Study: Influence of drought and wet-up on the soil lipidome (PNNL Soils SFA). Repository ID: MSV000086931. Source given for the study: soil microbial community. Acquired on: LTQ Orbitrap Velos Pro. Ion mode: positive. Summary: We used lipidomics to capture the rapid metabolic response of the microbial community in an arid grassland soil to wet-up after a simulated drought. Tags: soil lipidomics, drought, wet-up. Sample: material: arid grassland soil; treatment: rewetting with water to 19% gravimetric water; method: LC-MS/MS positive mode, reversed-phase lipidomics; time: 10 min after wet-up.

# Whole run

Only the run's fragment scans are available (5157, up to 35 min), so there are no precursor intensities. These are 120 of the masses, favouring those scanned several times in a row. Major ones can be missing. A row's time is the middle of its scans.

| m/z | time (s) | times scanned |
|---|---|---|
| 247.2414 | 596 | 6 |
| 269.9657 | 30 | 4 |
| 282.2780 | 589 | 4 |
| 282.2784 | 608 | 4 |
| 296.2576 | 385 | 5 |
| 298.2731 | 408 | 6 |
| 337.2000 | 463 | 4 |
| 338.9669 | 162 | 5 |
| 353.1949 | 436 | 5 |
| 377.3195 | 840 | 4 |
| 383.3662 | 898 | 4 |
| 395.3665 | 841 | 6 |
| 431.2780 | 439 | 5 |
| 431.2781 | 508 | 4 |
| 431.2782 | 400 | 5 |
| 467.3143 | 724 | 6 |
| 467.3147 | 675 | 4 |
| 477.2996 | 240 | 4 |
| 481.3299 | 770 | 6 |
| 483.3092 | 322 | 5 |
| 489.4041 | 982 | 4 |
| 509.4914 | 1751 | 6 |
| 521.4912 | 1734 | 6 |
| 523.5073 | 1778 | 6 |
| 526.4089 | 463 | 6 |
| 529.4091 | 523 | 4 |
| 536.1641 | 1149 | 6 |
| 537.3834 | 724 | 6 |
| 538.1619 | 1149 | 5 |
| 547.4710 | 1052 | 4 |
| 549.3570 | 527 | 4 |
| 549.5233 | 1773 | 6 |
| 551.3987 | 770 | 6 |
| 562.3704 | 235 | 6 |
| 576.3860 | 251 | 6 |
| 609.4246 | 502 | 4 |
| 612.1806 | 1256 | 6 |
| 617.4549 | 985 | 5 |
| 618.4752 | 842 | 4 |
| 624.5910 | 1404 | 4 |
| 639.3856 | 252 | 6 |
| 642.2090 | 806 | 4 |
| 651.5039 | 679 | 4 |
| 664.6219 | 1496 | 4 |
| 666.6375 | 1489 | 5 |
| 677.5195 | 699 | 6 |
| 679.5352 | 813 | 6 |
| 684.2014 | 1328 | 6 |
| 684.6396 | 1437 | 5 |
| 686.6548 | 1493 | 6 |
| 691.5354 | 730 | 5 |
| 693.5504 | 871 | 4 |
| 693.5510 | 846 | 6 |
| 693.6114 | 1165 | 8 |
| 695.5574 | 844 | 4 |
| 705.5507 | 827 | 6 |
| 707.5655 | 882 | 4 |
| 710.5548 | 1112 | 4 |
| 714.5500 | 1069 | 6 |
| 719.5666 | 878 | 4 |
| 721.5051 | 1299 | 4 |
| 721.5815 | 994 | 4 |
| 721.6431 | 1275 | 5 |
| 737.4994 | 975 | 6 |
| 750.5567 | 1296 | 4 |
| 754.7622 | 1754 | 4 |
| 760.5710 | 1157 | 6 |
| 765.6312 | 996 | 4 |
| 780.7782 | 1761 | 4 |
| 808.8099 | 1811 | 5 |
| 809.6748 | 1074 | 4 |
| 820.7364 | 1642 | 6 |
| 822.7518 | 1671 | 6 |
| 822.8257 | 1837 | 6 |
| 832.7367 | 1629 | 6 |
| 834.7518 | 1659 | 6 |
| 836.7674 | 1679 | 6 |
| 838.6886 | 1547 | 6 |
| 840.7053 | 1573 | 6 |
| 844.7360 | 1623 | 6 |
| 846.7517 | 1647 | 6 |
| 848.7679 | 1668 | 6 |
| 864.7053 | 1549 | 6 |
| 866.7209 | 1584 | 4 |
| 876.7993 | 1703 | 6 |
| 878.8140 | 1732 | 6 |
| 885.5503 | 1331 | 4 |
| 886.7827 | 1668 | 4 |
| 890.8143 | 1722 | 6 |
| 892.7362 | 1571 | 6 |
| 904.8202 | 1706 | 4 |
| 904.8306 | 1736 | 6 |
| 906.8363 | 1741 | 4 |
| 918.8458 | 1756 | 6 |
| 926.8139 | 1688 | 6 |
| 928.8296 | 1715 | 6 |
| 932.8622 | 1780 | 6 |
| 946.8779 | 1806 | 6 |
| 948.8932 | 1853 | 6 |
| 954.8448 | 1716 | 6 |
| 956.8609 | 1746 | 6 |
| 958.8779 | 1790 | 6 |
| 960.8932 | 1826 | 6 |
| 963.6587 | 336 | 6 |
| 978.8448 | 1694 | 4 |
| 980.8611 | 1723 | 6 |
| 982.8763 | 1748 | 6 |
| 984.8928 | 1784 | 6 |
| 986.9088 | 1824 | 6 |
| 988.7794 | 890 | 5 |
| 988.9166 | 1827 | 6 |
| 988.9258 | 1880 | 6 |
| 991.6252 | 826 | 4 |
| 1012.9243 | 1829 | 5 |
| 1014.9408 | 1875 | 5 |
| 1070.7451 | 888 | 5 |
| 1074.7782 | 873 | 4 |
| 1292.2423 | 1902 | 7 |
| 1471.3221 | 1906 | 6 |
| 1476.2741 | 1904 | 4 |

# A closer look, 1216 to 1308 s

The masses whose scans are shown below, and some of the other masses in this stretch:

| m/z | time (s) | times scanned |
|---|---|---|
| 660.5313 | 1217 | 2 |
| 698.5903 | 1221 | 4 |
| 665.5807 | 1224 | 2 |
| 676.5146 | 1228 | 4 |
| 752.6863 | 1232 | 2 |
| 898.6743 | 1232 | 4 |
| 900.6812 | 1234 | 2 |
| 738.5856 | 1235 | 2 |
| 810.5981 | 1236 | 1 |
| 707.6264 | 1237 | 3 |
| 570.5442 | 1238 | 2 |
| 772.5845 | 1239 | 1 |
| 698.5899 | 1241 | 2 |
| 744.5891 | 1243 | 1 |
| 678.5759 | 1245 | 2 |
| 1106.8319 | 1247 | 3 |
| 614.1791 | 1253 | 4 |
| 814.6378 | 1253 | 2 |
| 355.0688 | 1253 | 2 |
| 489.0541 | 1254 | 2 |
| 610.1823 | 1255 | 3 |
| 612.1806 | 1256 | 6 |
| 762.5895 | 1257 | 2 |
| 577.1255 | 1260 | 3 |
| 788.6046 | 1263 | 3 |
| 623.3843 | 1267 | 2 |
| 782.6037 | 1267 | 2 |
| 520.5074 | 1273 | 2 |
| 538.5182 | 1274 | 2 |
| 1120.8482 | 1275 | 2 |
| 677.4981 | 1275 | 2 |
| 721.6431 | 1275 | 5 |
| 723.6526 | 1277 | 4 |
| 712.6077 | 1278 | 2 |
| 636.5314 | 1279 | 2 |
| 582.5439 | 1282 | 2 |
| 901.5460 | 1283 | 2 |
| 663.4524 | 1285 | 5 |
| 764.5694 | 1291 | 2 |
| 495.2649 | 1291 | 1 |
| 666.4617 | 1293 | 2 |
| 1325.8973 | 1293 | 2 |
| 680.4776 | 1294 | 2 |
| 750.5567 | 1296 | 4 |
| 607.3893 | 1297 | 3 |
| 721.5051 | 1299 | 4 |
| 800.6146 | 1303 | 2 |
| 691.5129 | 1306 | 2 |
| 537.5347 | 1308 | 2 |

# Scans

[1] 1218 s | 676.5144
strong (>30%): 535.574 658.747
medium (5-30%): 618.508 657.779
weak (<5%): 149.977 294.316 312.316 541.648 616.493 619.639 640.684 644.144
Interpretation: Likely inorganic or metal-containing ion. Confidence 0.65.

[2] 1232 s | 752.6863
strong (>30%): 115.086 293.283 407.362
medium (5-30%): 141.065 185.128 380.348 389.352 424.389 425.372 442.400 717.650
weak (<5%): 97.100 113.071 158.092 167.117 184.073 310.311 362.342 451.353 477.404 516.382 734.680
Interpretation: Neutral losses: H2O + NH3 to 717.650. Small ions: 141.065 C6H9N2O2+, 115.086 C5H11N2O+. Ranked ion formulas (unconfirmed): C45H90N3O5+, score 0.37. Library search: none.

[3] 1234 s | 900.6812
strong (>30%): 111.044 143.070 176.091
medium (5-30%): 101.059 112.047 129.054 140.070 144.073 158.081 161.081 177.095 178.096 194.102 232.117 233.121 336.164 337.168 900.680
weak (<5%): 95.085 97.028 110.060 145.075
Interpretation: Small ions: 143.070 C7H11O3+, 140.070 C7H10NO2+, 129.054 C6H9O3+. Formula: undetermined. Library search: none.

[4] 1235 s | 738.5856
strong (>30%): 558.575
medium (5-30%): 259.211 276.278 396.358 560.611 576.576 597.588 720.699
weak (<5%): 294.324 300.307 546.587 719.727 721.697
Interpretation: Likely formula C43H79NO8 ([M+H]+, ion C43H80NO8+). Confidence 0.92. Likely class: Sphingolipids. This scan alone may not settle the call.
Annotated peaks:
560.611 = C39H78N+

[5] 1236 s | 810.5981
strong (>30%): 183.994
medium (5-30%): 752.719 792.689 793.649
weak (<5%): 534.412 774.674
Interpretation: Probably PC 38:4, C46H84NO8P, as [M+H]+. Confidence 0.71.

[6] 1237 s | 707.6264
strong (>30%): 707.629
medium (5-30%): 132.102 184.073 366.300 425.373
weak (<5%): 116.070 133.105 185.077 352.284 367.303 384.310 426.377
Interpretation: Small ions: 132.102 C6H14NO2+, 116.070 C5H10NO2+. Ranked ion formulas (unconfirmed): C43H83N2O5+, score 0.47. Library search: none.

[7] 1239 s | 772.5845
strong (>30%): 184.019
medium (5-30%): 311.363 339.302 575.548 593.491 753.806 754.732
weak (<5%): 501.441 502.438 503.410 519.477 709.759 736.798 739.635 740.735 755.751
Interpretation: Ion formula probably C43H83NO8P+. This scan alone may not settle the call.

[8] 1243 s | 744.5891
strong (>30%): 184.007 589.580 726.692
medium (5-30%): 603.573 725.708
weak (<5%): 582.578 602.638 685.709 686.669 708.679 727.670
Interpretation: Ion formula probably C42H83NO7P+. Confidence 0.71.
Annotated peaks:
582.578 = C37H76NO3+
603.573 = C40H75O3+

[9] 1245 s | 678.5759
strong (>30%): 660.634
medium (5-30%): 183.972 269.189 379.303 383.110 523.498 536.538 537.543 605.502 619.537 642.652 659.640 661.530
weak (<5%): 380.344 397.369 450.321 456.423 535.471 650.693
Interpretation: Likely inorganic or metal-containing ion. Confidence 0.65.

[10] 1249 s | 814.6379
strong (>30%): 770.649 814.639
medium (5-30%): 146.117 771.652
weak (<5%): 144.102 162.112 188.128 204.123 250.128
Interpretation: Neutral losses: CO2 to 770.649. Small ions: 162.112 C7H16NO3+, 146.117 C7H16NO2+. Formula: undetermined. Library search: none.

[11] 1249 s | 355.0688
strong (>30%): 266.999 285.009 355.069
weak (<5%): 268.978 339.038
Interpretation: Likely siloxane background ion. Confidence 0.95.

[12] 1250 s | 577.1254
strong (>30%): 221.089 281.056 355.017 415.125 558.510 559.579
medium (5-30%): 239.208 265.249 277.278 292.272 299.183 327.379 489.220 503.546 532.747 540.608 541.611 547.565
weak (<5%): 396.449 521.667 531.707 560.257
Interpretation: Likely siloxane background ion. This scan alone may not settle the call. Confidence 0.93.

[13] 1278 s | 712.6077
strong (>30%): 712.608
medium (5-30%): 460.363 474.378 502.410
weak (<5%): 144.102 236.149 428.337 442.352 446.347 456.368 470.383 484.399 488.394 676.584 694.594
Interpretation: DGTS 32:0, C42H81NO7, [M+H]+; DGTS or DGTA betaine lipid by its class-specific fragments. Sum composition; the individual chains are not resolved.
Annotated peaks:
236.149 = C10H22NO5+
428.337 = C24H46NO5+
442.352 = C25H48NO5+
446.347 = C24H48NO6+
456.368 = C26H50NO5+
460.363 = C25H50NO6+
470.383 = C27H52NO5+
474.378 = C26H52NO6+
484.399 = C28H54NO5+
488.394 = C27H54NO6+
502.410 = C28H56NO6+
694.594 = C42H80NO6+ (loss of H2O)
712.608 = C42H82NO7+ (precursor)

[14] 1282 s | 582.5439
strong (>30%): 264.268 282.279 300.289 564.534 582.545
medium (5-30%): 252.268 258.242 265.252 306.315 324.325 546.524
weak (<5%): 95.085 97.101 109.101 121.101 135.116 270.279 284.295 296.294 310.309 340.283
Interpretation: The ion is C36H72NO4+. Confidence 1.00.
Annotated peaks:
252.268 = C17H34N+
258.242 = C15H32NO2+
264.268 = C18H34N+
265.252 = C18H33O+
282.279 = C18H36NO+
300.289 = C18H38NO2+
306.315 = C21H40N+
324.325 = C21H42NO+
546.524 = C36H68NO2+ (loss of 2 H2O)
564.534 = C36H70NO3+ (loss of H2O)
582.545 = C36H72NO4+ (precursor)

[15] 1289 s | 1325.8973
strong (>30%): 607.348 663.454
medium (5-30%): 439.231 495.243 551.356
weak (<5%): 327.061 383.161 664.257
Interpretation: Ion formula probably C84H127O8P2+. This ion alone may not settle the call. Much of the strong signal is not assigned to this ion.

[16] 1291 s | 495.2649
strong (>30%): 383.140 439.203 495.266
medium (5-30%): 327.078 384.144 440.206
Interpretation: The ion is C30H40O4P+. Confidence 1.00.
Annotated peaks:
327.078 = C18H16O4P+
383.140 = C22H24O4P+
439.203 = C26H32O4P+ (loss of C4H8)
495.266 = C30H40O4P+ (precursor)

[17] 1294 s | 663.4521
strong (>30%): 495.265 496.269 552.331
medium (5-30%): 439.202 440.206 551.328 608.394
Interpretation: The ion is C42H64O4P+.

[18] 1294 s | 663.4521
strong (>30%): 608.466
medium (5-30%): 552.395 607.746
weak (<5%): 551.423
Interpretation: The ion is C42H64O4P+. This scan alone may not settle the call. Much of the strong signal is not assigned to this ion.

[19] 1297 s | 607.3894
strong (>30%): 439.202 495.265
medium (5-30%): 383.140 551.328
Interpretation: Likely formula C38H55O4P ([M+H]+, ion C38H56O4P+). Confidence 0.88.
Possible structures for C38H55O4P [M+H]+ (probability):
16% CC(C)(C)c1ccc(OP(=O)(Oc2ccc(C(C)(C)C)cc2C(C)(C)C)Oc2ccc(C(C)(C)C)cc2C(C)(C)C)cc1 (in silico)
4% (2-tert-butylphenyl) bis(2,4-ditert-butylphenyl) phosphate, CC(C)(C)c1ccc(OP(=O)(Oc2ccccc2C(C)(C)C)Oc2ccc(C(C)(C)C)cc2C(C)(C)C)c(C(C)(C)C)c1
80% other
Annotated peaks:
383.140 = C22H24O4P+
439.202 = C26H32O4P+
495.265 = C30H40O4P+
551.328 = C34H48O4P+ (loss of C4H8)

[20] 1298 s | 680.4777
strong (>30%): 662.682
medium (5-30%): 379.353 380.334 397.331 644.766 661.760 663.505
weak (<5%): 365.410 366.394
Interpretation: Ion formula probably C42H67NO4P+. This ion alone may not settle the call. Much of the strong signal is not assigned to this ion.

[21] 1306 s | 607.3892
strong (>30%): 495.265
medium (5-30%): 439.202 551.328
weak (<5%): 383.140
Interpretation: Likely formula C38H55O4P ([M+H]+, ion C38H56O4P+). Confidence 0.88.
Possible structures for C38H55O4P [M+H]+ (probability):
16% CC(C)(C)c1ccc(OP(=O)(Oc2ccc(C(C)(C)C)cc2C(C)(C)C)Oc2ccc(C(C)(C)C)cc2C(C)(C)C)cc1 (in silico)
4% (2-tert-butylphenyl) bis(2,4-ditert-butylphenyl) phosphate, CC(C)(C)c1ccc(OP(=O)(Oc2ccccc2C(C)(C)C)Oc2ccc(C(C)(C)C)cc2C(C)(C)C)c(C(C)(C)C)c1
80% other
Annotated peaks:
439.202 = C26H32O4P+
495.265 = C30H40O4P+
551.328 = C34H48O4P+ (loss of C4H8)

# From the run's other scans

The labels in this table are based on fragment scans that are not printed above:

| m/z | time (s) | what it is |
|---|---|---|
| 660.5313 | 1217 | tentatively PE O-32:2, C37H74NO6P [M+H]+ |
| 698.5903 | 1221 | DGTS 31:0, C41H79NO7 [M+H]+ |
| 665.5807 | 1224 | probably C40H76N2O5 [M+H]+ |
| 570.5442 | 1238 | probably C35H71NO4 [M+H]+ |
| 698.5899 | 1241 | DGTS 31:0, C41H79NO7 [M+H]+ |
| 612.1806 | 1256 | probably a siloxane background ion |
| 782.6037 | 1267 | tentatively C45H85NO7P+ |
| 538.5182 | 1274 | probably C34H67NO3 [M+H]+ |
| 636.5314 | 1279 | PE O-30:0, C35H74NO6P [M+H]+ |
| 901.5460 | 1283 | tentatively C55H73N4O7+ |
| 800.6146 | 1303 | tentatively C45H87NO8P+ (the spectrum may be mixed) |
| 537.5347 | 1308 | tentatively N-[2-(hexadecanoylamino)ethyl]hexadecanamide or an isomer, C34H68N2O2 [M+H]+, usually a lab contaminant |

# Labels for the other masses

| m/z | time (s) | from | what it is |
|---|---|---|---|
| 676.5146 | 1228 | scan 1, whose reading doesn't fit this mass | unassigned |
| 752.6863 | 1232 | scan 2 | unassigned |
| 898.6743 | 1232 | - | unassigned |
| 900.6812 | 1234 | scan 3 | unassigned |
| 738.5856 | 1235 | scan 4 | probably C43H79NO8 [M+H]+ |
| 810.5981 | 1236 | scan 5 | likely PC 38:4, C46H84NO8P [M+H]+ |
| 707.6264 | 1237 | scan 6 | unassigned |
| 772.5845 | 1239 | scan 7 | tentatively C43H83NO8P+ |
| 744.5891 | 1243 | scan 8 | tentatively C42H83NO7P+ |
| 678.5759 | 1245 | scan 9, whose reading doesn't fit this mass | unassigned |
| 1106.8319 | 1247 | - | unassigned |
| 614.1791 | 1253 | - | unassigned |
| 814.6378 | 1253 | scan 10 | unassigned |
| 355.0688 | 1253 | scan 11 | probably a siloxane background ion |
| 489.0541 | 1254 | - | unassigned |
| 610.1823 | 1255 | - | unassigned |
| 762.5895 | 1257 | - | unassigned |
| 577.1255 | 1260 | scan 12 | probably a siloxane background ion |
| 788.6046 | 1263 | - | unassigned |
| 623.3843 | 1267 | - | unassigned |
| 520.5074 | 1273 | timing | probably [M+H-H2O]+ of the molecule that gives 538.5182 (C34H67NO3) |
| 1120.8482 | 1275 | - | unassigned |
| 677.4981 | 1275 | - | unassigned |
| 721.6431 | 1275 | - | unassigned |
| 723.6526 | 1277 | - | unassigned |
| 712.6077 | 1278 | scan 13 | DGTS 32:0, C42H81NO7 [M+H]+ |
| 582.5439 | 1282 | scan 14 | C36H72NO4+ |
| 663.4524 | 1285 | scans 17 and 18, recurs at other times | probably C42H64O4P+ (perhaps background, or a peak's tail) |
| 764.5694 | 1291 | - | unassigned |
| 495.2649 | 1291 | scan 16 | C30H40O4P+ |
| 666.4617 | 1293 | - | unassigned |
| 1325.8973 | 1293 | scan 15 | tentatively C84H127O8P2+ (the spectrum may be mixed) |
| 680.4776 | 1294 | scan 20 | tentatively C42H67NO4P+ (the spectrum may be mixed) |
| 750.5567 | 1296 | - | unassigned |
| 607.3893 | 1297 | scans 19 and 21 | probably C38H55O4P [M+H]+ |
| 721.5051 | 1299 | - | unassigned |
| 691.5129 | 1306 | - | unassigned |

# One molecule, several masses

- At 1274 s, 2 masses probably come from one molecule, C34H67NO3: 538.5182 [M+H]+ and 520.5074 [M+H-H2O]+.